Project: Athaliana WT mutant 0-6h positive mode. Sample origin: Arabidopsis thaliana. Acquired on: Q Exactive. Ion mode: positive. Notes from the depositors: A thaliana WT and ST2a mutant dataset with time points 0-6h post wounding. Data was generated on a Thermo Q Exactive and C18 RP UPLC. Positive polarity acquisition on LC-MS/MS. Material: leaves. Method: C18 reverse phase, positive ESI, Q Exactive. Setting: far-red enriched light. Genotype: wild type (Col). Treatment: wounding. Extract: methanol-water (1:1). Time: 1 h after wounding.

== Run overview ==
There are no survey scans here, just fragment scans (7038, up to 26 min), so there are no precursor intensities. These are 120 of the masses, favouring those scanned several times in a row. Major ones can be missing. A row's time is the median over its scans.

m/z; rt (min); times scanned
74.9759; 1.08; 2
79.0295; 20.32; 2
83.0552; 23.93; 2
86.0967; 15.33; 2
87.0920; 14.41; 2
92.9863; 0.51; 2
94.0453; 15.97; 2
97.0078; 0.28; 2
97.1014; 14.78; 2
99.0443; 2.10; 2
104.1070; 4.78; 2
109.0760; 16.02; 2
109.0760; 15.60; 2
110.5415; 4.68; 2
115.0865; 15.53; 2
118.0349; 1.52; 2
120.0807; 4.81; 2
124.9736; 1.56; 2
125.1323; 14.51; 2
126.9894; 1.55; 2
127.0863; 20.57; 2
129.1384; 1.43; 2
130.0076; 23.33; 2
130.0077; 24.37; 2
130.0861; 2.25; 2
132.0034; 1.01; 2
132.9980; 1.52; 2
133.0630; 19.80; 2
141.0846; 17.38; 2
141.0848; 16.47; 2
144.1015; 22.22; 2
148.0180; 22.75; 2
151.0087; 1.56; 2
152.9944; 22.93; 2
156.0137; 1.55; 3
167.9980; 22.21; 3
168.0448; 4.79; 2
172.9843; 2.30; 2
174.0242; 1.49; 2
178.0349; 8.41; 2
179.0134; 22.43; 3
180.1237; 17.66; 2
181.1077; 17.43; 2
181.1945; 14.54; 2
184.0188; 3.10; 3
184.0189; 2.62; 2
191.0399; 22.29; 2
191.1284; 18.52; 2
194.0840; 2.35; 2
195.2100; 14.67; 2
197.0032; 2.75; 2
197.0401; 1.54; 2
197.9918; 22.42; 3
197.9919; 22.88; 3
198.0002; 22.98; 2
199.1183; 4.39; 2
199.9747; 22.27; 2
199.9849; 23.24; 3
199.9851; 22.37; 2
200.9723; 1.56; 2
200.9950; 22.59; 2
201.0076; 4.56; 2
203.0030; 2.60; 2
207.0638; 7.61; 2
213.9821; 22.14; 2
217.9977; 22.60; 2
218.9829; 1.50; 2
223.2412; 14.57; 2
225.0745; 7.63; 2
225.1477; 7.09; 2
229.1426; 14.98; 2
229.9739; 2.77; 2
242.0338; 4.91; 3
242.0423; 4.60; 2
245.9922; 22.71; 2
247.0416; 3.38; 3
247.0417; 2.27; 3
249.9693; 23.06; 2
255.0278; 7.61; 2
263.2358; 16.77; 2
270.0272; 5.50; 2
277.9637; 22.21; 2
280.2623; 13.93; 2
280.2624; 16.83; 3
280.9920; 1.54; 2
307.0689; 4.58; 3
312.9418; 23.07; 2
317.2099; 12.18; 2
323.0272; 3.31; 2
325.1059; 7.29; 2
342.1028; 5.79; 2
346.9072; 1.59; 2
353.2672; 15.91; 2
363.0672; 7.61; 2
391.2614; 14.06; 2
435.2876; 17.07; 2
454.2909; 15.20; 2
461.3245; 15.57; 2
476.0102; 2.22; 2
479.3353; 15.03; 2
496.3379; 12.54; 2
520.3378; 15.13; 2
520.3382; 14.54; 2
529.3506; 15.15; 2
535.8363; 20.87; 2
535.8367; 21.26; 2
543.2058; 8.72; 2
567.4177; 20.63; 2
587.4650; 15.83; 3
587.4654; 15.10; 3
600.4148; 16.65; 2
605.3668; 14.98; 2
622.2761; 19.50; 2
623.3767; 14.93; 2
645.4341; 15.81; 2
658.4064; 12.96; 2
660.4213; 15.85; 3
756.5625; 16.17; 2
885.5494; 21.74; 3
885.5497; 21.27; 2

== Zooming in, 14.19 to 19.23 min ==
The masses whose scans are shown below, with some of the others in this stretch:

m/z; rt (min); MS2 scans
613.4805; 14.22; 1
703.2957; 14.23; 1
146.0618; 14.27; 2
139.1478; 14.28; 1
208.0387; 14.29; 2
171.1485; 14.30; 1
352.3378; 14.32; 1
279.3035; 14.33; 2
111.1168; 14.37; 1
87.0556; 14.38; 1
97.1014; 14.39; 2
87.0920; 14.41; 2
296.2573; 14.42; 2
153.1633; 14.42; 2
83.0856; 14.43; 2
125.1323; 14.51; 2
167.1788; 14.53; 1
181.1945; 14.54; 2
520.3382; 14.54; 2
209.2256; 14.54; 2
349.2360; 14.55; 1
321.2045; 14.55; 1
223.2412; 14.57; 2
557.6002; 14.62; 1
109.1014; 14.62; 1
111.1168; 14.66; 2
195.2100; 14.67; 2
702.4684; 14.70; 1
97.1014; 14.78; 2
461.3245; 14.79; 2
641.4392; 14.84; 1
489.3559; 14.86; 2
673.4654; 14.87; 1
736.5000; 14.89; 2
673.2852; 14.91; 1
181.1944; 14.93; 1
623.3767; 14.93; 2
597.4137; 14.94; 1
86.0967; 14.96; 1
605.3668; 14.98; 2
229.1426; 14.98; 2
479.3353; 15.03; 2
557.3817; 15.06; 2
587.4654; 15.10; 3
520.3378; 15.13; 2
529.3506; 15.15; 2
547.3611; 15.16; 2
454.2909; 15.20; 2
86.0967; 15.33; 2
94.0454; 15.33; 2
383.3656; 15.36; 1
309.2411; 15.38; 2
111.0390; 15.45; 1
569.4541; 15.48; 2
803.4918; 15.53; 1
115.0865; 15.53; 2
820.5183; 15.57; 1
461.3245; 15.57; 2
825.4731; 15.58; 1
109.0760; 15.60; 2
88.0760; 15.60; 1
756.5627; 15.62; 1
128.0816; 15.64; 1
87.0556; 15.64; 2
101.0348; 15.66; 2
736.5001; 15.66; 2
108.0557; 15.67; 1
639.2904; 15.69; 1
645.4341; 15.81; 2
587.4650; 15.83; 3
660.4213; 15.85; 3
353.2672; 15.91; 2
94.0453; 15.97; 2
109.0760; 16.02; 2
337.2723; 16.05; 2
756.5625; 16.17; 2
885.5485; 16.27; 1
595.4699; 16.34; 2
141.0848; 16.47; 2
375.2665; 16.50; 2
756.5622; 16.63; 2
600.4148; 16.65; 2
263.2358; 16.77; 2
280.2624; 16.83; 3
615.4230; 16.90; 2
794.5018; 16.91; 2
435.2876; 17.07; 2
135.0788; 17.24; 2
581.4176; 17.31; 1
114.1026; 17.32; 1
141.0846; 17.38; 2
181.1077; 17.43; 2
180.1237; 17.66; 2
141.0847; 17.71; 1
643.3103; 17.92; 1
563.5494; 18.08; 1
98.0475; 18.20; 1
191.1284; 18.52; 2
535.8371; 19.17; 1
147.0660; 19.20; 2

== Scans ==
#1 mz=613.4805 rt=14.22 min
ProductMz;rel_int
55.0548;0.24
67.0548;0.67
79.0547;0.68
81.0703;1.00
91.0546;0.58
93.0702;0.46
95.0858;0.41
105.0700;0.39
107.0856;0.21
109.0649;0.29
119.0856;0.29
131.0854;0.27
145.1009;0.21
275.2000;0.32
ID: Best ion formula, uncertain: C39H65O5+.
Annotated peaks:
275.2000 = C18H27O2+
145.1009 = C11H13+
131.0854 = C10H11+
119.0856 = C9H11+
109.0649 = C7H9O+
107.0856 = C8H11+
105.0700 = C8H9+
95.0858 = C7H11+
93.0702 = C7H9+
91.0546 = C7H7+
81.0703 = C6H9+
79.0547 = C6H7+
67.0548 = C5H7+
55.0548 = C4H7+

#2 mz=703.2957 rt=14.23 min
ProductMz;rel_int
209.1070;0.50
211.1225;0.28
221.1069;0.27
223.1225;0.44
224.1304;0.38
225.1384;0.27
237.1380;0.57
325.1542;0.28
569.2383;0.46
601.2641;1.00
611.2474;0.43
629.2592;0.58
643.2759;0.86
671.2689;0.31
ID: Best ion formula, uncertain: C37H43N4O10+.
Annotated peaks:
643.2759 = C35H39N4O8+ (loss of C2H4O2)
629.2592 = C34H37N4O8+ (loss of C3H6O2)
611.2474 = C31H37N3O10+•
601.2641 = C30H39N3O10+•
325.1542 = C19H21N2O3+
225.1384 = C15H17N2+
224.1304 = C15H16N2+•
223.1225 = C15H15N2+
221.1069 = C15H13N2+
211.1225 = C14H15N2+
209.1070 = C14H13N2+

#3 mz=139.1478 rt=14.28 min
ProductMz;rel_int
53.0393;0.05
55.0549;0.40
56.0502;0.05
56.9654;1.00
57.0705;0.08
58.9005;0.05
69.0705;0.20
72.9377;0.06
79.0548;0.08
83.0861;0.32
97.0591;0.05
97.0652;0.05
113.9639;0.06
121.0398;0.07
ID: Ion formula C10H19+; adduct and structure open.

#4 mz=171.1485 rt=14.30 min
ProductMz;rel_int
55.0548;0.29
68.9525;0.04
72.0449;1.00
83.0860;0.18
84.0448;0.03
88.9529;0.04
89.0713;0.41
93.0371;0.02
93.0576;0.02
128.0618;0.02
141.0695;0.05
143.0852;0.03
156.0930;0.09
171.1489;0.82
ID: Likely formula C9H18N2O ([M+H]+, ion C9H19N2O+).
Possible structures for C9H18N2O [M+H]+ (probability):
3-Cyclohexyl-1,1-dimethylurea, CN(C)C(=O)NC1CCCCC1 0.27
other 0.73
Annotated peaks:
171.1489 = precursor
89.0713 = C3H9N2O+ (loss of C6H10)
83.0860 = C6H11+ (loss of C3H8N2O)
72.0449 = C3H6NO+ (loss of C6H13N)
55.0548 = C4H7+

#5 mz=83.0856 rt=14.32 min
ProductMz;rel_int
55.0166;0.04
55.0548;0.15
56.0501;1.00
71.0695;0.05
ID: Best ion formula, uncertain: C6H11+. This ion alone may not settle the call. Some main peaks are unassigned, so the spectrum may be mixed.

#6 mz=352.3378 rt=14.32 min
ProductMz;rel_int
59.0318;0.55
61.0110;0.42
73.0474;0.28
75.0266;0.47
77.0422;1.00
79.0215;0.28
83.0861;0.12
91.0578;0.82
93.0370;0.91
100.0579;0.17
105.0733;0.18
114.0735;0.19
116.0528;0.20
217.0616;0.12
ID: Low-mass fragments fit 83.0861 C6H11+. No confident formula. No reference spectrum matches.

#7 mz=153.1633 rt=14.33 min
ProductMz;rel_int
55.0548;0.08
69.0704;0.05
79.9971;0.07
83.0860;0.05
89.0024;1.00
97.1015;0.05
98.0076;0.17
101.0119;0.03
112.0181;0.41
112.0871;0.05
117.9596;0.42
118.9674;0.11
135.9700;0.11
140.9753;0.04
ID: Best ion formula, uncertain: C11H21+. This spectrum alone may not be enough to confirm it. Some main peaks are unassigned, so the spectrum may be mixed.

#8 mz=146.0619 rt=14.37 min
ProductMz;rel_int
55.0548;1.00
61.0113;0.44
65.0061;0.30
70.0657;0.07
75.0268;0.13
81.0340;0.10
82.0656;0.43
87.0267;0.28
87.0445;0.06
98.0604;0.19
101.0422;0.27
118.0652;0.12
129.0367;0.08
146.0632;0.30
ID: Likely formula C6H11NOS ([M+H]+, ion C6H12NOS+).
Annotated peaks:
146.0632 = precursor
129.0367 = C6H9OS+ (loss of NH3)
101.0422 = C5H9S+ (loss of CH3NO)
98.0604 = C5H8NO+ (loss of CH4S)
87.0267 = C4H7S+ (loss of C2H5NO)
82.0656 = C5H8N+ (loss of CH4OS)
81.0340 = C5H5O+
75.0268 = C3H7S+ (loss of C3H5NO)
70.0657 = C4H8N+ (loss of C2H4OS)
65.0061 = CH5OS+ (loss of C5H7N)
61.0113 = C2H5S+ (loss of C4H7NO)
55.0548 = C4H7+ (loss of C2H5NOS)

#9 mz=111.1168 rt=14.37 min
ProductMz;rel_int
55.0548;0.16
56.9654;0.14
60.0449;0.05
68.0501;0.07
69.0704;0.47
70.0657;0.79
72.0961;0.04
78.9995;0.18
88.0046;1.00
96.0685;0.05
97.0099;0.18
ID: Neutral losses: C3H6 to 69.0704, C4H8 to 55.0548. Low-mass fragments fit 69.0704 C5H9+, 55.0548 C4H7+. No confident formula. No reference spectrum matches.

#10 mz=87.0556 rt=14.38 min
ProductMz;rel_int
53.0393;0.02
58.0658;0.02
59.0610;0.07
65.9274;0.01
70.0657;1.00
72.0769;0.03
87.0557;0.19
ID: Low-mass fragments fit 59.0610 C2H7N2+. No confident formula. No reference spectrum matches.

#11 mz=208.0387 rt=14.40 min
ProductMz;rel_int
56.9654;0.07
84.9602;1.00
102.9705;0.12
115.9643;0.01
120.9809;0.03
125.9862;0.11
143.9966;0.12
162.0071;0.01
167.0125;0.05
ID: Likely inorganic or metal-containing ion.

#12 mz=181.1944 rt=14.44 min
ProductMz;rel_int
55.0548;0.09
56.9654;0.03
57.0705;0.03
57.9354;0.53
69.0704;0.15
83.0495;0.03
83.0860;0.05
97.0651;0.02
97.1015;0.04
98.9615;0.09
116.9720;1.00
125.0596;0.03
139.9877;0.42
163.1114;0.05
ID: Low-mass fragments fit 83.0860 C6H11+, 69.0704 C5H9+, 55.0548 C4H7+. No confident formula. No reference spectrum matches.

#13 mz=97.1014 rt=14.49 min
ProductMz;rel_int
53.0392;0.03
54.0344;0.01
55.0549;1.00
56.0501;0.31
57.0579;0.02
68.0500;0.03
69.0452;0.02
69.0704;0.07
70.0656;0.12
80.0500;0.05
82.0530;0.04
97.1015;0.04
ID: Neutral losses: C3H6 to 55.0549. Low-mass fragments fit 69.0704 C5H9+, 55.0549 C4H7+. No confident formula. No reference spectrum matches.

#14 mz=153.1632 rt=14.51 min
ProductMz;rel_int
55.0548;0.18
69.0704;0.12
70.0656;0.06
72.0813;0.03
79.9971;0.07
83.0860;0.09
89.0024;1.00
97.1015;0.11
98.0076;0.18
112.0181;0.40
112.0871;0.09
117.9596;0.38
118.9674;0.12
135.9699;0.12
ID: Best ion formula, uncertain: C11H21+. This spectrum alone may not be enough to confirm it. Some main peaks are unassigned, so the spectrum may be mixed.

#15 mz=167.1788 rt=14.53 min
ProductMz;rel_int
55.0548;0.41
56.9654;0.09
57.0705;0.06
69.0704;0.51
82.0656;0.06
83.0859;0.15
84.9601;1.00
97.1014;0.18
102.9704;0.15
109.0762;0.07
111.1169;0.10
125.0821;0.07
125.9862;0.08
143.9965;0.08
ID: Ion formula C12H23+; adduct and structure open.
Annotated peaks:
111.1169 = C8H15+ (loss of C4H8)
97.1014 = C7H13+ (loss of C5H10)
83.0859 = C6H11+ (loss of C6H12)
69.0704 = C5H9+ (loss of C7H14)
57.0705 = C4H9+
55.0548 = C4H7+

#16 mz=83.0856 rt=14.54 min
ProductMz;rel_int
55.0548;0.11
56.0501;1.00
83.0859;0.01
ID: Best ion formula, uncertain: C6H11+. May be an in-source fragment. Some main peaks are unassigned, so the spectrum may be mixed.

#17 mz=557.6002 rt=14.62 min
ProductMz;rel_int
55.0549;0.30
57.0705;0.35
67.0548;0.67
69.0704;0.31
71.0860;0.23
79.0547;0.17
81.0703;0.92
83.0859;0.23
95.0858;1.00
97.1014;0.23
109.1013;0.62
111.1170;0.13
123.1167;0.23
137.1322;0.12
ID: Best ion formula, uncertain: C40H77+.
Annotated peaks:
137.1322 = C10H17+
123.1167 = C9H15+
111.1170 = C8H15+
109.1013 = C8H13+
97.1014 = C7H13+
95.0858 = C7H11+
83.0859 = C6H11+
81.0703 = C6H9+
79.0547 = C6H7+
71.0860 = C5H11+
69.0704 = C5H9+
67.0548 = C5H7+
57.0705 = C4H9+
55.0549 = C4H7+

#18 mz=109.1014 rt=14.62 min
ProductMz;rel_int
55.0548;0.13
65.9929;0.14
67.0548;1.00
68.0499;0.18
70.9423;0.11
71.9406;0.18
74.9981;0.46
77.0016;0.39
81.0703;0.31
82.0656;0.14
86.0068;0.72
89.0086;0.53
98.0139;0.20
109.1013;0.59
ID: Ion formula C8H13+; adduct and structure open. May be an in-source fragment.

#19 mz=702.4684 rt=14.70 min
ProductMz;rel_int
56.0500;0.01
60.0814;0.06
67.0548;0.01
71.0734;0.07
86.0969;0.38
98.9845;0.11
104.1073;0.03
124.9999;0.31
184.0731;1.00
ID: Best ion formula, uncertain: C37H69NO9P+.
Annotated peaks:
184.0731 = C5H15NO4P+
124.9999 = C2H6O4P+
98.9845 = H4O4P+
86.0969 = C5H12N+
60.0814 = C3H10N+

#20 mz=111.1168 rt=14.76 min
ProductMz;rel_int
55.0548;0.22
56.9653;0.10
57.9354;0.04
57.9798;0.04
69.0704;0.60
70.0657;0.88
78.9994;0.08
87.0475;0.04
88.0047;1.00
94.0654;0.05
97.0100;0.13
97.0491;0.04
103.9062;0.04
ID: Neutral losses: C3H6 to 69.0704, C4H8 to 55.0548. Low-mass fragments fit 69.0704 C5H9+, 55.0548 C4H7+. No confident formula. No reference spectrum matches.

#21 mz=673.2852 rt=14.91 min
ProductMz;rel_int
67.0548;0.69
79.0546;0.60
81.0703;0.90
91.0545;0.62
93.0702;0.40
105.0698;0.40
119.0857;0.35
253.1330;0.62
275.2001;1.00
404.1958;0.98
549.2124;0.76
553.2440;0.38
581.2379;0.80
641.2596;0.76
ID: Low-mass fragments fit 119.0857 C9H11+, 105.0698 C8H9+, 93.0702 C7H9+, 91.0545 C7H7+, 81.0703 C6H9+, 79.0546 C6H7+, 67.0548 C5H7+. No confident formula. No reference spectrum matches.

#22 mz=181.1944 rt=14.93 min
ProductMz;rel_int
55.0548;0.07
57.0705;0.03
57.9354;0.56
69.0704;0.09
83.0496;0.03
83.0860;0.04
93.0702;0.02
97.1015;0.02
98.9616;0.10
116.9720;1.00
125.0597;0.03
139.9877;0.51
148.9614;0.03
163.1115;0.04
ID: Low-mass fragments fit 69.0704 C5H9+, 55.0548 C4H7+. No confident formula. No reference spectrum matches.

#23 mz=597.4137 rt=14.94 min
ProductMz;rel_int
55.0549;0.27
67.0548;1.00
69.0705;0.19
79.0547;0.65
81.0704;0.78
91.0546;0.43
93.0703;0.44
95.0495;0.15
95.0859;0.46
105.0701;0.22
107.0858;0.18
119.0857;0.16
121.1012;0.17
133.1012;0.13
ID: Best ion formula, uncertain: C37H57O6+. This scan alone may not settle the call.
Annotated peaks:
133.1012 = C10H13+
121.1012 = C9H13+
119.0857 = C9H11+
107.0858 = C8H11+
105.0701 = C8H9+
95.0859 = C7H11+
95.0495 = C6H7O+
93.0703 = C7H9+
91.0546 = C7H7+
81.0704 = C6H9+
79.0547 = C6H7+
69.0705 = C5H9+
67.0548 = C5H7+
55.0549 = C4H7+

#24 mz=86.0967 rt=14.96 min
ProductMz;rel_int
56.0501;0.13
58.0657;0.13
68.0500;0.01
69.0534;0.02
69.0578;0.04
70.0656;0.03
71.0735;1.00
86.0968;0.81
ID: Best ion formula, uncertain: C5H12N+.
Possible structures (probability):
n,n,n-trimethylethenaminium, C=C[N+](C)(C)C as [M]+ 0.17
diethyl(methanidylidene)azanium, [CH-]=[N+](CC)CC as [M+H]+ 0.07
N-ethenyl-N-methylethanamine, C=CN(C)CC as [M+H]+ 0.03
other 0.73
Annotated peaks:
86.0968 = precursor
58.0657 = C3H8N+ (loss of C2H4)
56.0501 = C3H6N+ (loss of C2H6)

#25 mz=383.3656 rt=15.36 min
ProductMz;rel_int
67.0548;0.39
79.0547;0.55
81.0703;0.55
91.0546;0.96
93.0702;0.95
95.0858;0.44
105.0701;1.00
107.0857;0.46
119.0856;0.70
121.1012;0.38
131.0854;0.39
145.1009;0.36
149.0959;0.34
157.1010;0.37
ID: Formula candidates: C28H47+ 0.71. Under C28H47+: fragment formulas: 157.1010 C12H13+, 145.1009 C11H13+, 131.0854 C10H11+, 121.1012 C9H13+, 119.0856 C9H11+, 107.0857 C8H11+, 105.0701 C8H9+, 95.0858 C7H11+, 93.0702 C7H9+, 91.0546 C7H7+, 81.0703 C6H9+, 79.0547 C6H7+, 67.0548 C5H7+. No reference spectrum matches.

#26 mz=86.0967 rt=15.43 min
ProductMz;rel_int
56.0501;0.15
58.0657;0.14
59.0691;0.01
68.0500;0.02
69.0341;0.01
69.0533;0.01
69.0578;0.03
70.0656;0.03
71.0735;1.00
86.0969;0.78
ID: Best ion formula, uncertain: C5H12N+.
Possible structures (probability):
n,n,n-trimethylethenaminium, C=C[N+](C)(C)C as [M]+ 0.17
diethyl(methanidylidene)azanium, [CH-]=[N+](CC)CC as [M+H]+ 0.07
N-ethenyl-N-methylethanamine, C=CN(C)CC as [M+H]+ 0.03
other 0.73
Annotated peaks:
86.0969 = precursor
58.0657 = C3H8N+ (loss of C2H4)
56.0501 = C3H6N+ (loss of C2H6)

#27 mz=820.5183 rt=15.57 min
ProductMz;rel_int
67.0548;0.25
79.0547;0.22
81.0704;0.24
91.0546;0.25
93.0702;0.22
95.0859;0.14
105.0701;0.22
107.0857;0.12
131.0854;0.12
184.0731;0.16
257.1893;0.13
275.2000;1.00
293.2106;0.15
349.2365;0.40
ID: [M+NH4]+ of C45H70O12; a weak lead is arabidopside B, CCC=CCC1C(=O)C=CC1CCCCCCCC(=O)OCC(COC1OC(CO)C(O)C(O)C1O)OC(=O)CCCCCCCC1C=CC(=O)C1CC=CCC or something close to it.
Possible structures for C45H70O12 [M+NH4]+ (probability):
arabidopside B, CCC=CCC1C(=O)C=CC1CCCCCCCC(=O)OCC(COC1OC(CO)C(O)C(O)C1O)OC(=O)CCCCCCCC1C=CC(=O)C1CC=CCC 0.41
other 0.59
Annotated peaks:
349.2365 = C21H33O4+
293.2106 = C18H29O3+
275.2000 = C18H27O2+
131.0854 = C10H11+
107.0857 = C8H11+
105.0701 = C8H9+
95.0859 = C7H11+
93.0702 = C7H9+
91.0546 = C7H7+
81.0704 = C6H9+
79.0547 = C6H7+
67.0548 = C5H7+

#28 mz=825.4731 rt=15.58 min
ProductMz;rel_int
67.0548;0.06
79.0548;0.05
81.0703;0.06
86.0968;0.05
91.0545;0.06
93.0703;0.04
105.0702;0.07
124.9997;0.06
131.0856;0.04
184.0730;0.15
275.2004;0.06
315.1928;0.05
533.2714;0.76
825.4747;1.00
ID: Elutes with scan 27, and the two masses fit one molecule, C45H70O12, as [M+NH4]+ there and [M+Na]+ here. [M+Na]+ of C45H70O12; a weak lead is arabidopside B, CCC=CCC1C(=O)C=CC1CCCCCCCC(=O)OCC(COC1OC(CO)C(O)C(O)C1O)OC(=O)CCCCCCCC1C=CC(=O)C1CC=CCC or something close to it.
Possible structures for C45H70O12 [M+Na]+ (probability):
arabidopside B, CCC=CCC1C(=O)C=CC1CCCCCCCC(=O)OCC(COC1OC(CO)C(O)C(O)C1O)OC(=O)CCCCCCCC1C=CC(=O)C1CC=CCC 0.37
CCC=CCC1C(=O)C=CC1CCCCCCCC(=O)OCC(COC(=O)CCCCCCCC1C=CC(=O)C1CC=CCC)OC1OC(CO)C(O)C(O)C1O (in silico) 0.03
other 0.60
Annotated peaks:
825.4747 = precursor
533.2714 = C27H42NaO9+
315.1928 = C18H28NaO3+
275.2004 = C18H27O2+
131.0856 = C10H11+
105.0702 = C8H9+
93.0703 = C7H9+
91.0545 = C7H7+
81.0703 = C6H9+
79.0548 = C6H7+
67.0548 = C5H7+

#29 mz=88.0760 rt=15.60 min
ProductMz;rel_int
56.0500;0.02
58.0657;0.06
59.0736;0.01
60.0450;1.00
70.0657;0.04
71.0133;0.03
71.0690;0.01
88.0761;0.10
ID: Neutral losses: C2H4 to 60.0450. Low-mass fragments fit 60.0450 C2H6NO+, 58.0657 C3H8N+. No confident formula. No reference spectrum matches.

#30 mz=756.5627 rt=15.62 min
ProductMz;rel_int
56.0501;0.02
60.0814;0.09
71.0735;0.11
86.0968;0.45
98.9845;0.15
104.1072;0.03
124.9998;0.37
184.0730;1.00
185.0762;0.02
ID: Low-mass fragments fit 86.0968 C5H12N+, 60.0814 C3H10N+. No confident formula. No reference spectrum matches.

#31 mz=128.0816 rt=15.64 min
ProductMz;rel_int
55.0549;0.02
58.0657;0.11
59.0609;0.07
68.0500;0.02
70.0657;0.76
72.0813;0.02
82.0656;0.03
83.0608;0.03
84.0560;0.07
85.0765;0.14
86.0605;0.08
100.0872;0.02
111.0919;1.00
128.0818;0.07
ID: Best ion formula, uncertain: C5H10N3O+.
Annotated peaks:
128.0818 = precursor
86.0605 = C4H8NO+ (loss of CH2N2)
85.0765 = C4H9N2+ (loss of HNCO)
84.0560 = C3H6N3+ (loss of C2H4O)
70.0657 = C4H8N+ (loss of CH2N2O)
59.0609 = C2H7N2+ (loss of C3H3NO)
58.0657 = C3H8N+ (loss of C2H2N2O)

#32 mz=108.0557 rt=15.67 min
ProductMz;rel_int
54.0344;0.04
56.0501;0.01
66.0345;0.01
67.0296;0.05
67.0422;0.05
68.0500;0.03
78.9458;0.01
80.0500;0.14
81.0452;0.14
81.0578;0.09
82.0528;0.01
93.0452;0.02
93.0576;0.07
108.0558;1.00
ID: Ion formula C5H6N3+; adduct and structure open.
Annotated peaks:
108.0558 = precursor
81.0452 = C4H5N2+ (loss of HCN)
68.0500 = C4H6N+ (loss of CN2)
67.0296 = C3H3N2+ (loss of C2H3N)
66.0345 = C4H4N+ (loss of CH2N2)
54.0344 = C3H4N+ (loss of C2H2N2)

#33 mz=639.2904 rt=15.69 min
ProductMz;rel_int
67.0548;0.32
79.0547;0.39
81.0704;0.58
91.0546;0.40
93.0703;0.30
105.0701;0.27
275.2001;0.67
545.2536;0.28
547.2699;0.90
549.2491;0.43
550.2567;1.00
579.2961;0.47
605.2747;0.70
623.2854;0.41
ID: Low-mass fragments fit 105.0701 C8H9+, 93.0703 C7H9+, 91.0546 C7H7+, 81.0704 C6H9+, 79.0547 C6H7+, 67.0548 C5H7+. No confident formula. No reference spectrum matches.

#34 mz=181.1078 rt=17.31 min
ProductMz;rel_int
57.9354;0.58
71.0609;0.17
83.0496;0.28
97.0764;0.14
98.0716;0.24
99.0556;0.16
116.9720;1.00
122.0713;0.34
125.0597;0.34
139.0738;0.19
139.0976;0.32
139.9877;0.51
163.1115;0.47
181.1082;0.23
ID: Best ion formula, uncertain: C8H13N4O+. This ion alone may not settle the call.

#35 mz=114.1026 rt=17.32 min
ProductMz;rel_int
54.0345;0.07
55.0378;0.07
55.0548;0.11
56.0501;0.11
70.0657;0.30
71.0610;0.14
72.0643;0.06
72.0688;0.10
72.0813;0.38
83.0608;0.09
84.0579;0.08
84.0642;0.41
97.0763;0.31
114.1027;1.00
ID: Ion formula C5H12N3+; adduct and structure open.
Annotated peaks:
114.1027 = precursor
97.0763 = C5H9N2+ (loss of NH3)
83.0608 = C4H7N2+ (loss of CH5N)
72.0813 = C4H10N+ (loss of CH2N2)
71.0610 = C3H7N2+ (loss of C2H5N)
70.0657 = C4H8N+ (loss of CH4N2)
56.0501 = C3H6N+ (loss of C2H6N2)
55.0548 = C4H7+ (loss of CH5N3)
54.0345 = C3H4N+ (loss of C2H8N2)

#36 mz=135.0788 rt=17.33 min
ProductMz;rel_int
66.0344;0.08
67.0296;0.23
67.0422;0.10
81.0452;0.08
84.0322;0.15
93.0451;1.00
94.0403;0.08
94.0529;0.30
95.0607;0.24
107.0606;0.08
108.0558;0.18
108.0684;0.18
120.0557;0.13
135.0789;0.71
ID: Neutral losses: HCN to 108.0684. Low-mass fragments fit 120.0557 C6H6N3+, 108.0558 C5H6N3+, 107.0606 C6H7N2+, 95.0607 C5H7N2+, 94.0403 C4H4N3+, 93.0451 C5H5N2+, 81.0452 C4H5N2+, 67.0296 C3H3N2+, 66.0344 C4H4N+. No confident formula. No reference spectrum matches.

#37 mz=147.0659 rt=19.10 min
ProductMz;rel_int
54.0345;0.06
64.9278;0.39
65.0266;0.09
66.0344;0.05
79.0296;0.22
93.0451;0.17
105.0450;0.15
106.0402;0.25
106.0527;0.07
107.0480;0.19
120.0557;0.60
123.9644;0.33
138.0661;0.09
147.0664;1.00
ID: Ion formula C7H7N4+; adduct and structure open.
Annotated peaks:
147.0664 = precursor
120.0557 = C6H6N3+ (loss of HCN)
107.0480 = C5H5N3+•
106.0527 = C6H6N2+•
106.0402 = C5H4N3+ (loss of C2H3N)
105.0450 = C6H5N2+ (loss of CH2N2)
93.0451 = C5H5N2+ (loss of C2H2N2)
79.0296 = C4H3N2+ (loss of C3H4N2)
66.0344 = C4H4N+ (loss of C3H3N3)
65.0266 = C4H3N+•
54.0345 = C3H4N+ (loss of C4H3N3)

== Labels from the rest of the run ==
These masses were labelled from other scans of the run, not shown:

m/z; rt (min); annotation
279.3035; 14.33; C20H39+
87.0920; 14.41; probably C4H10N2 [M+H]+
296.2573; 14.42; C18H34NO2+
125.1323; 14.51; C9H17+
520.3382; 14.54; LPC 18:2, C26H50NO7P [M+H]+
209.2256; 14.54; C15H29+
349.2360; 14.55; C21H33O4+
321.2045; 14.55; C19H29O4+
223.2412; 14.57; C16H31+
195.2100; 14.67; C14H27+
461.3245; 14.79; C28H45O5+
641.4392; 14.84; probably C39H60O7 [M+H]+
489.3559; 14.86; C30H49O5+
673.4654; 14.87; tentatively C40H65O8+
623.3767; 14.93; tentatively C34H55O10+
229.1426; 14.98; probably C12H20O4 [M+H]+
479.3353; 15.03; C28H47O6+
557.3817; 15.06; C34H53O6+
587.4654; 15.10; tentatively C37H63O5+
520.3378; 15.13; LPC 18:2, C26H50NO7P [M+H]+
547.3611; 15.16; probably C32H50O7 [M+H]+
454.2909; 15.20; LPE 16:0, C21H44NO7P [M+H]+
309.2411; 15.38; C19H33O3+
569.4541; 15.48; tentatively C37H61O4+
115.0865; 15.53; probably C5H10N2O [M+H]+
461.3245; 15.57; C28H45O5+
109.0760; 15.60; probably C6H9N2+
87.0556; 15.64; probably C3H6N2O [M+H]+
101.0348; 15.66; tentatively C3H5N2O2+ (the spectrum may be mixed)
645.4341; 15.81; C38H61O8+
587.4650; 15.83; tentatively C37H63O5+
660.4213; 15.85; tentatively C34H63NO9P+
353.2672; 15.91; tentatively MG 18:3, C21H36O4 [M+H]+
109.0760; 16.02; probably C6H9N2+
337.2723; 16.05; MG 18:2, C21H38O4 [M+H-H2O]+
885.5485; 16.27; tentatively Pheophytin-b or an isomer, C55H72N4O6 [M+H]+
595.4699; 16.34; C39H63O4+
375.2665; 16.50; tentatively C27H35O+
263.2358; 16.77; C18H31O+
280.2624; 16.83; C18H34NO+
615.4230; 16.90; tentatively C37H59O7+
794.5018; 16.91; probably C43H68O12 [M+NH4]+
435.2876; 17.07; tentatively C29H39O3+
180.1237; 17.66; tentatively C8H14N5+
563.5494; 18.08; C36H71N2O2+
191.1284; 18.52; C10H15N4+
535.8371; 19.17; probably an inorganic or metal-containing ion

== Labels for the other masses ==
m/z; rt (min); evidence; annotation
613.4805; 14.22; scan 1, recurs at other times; tentatively C39H65O5+ (perhaps background, or a peak's tail)
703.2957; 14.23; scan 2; tentatively C37H43N4O10+
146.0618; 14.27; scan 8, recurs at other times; probably C6H11NOS [M+H]+ (perhaps background, or a peak's tail)
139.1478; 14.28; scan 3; probably C10H19+
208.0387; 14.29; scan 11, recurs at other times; probably an inorganic or metal-containing ion (perhaps background, or a peak's tail)
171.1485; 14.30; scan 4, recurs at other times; probably C9H18N2O [M+H]+ (perhaps background, or a peak's tail)
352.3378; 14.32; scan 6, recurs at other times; unlabelled (perhaps background, or a peak's tail)
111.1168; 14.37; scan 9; unlabelled
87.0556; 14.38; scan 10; unlabelled
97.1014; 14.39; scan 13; unlabelled
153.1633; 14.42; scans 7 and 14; tentatively C11H21+ (the spectrum may be mixed)
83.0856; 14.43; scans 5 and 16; tentatively C6H11+ (the spectrum may be mixed)
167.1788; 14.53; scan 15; C12H23+
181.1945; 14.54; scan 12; unlabelled
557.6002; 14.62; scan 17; tentatively C40H77+
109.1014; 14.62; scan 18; probably C8H13+
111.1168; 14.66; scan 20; unlabelled
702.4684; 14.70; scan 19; tentatively C37H69NO9P+
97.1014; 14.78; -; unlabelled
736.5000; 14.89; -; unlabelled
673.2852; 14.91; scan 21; unlabelled
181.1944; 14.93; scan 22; unlabelled
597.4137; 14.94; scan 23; tentatively C37H57O6+
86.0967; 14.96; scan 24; tentatively C5H12N+
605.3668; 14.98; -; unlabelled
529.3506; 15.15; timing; probably [M+H-H2O]+ of the molecule that gives 547.3611 (C32H50O7)
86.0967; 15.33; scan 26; tentatively C5H12N+
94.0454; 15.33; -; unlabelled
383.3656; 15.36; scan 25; unlabelled
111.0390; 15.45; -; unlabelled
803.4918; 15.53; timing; probably [M+H]+ of the molecule that gives 820.5183 (tentatively arabidopside B or an isomer)
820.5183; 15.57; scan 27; tentatively arabidopside B or an isomer, C45H70O12 [M+NH4]+
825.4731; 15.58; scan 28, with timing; probably [M+Na]+ of the molecule that gives 820.5183 (tentatively arabidopside B or an isomer)
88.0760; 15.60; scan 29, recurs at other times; unlabelled (perhaps background, or a peak's tail)
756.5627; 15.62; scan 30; unlabelled
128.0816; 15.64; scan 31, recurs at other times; tentatively C5H10N3O+ (perhaps background, or a peak's tail)
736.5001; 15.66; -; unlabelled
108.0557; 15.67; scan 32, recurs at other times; C5H6N3+ (perhaps background, or a peak's tail)
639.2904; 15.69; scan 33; unlabelled
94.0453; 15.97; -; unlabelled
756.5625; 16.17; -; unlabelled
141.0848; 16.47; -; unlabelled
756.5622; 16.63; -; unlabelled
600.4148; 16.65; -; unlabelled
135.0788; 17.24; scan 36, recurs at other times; unlabelled (perhaps background, or a peak's tail)
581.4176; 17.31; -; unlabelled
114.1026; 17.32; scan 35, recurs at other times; C5H12N3+ (perhaps background, or a peak's tail)
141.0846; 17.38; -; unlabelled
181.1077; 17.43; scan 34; tentatively C8H13N4O+
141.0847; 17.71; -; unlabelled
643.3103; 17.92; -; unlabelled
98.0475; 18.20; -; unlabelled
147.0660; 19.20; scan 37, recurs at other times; C7H7N4+ (perhaps background, or a peak's tail)

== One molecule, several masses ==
- At 15.16 min, 2 masses probably come from one molecule, C32H50O7: 547.3611 [M+H]+ and 529.3506 [M+H-H2O]+.
- At 15.57 min, 3 masses probably come from one molecule, tentatively arabidopside B or an isomer (C45H70O12): 820.5183 [M+NH4]+, 803.4918 [M+H]+ and 825.4731 [M+Na]+.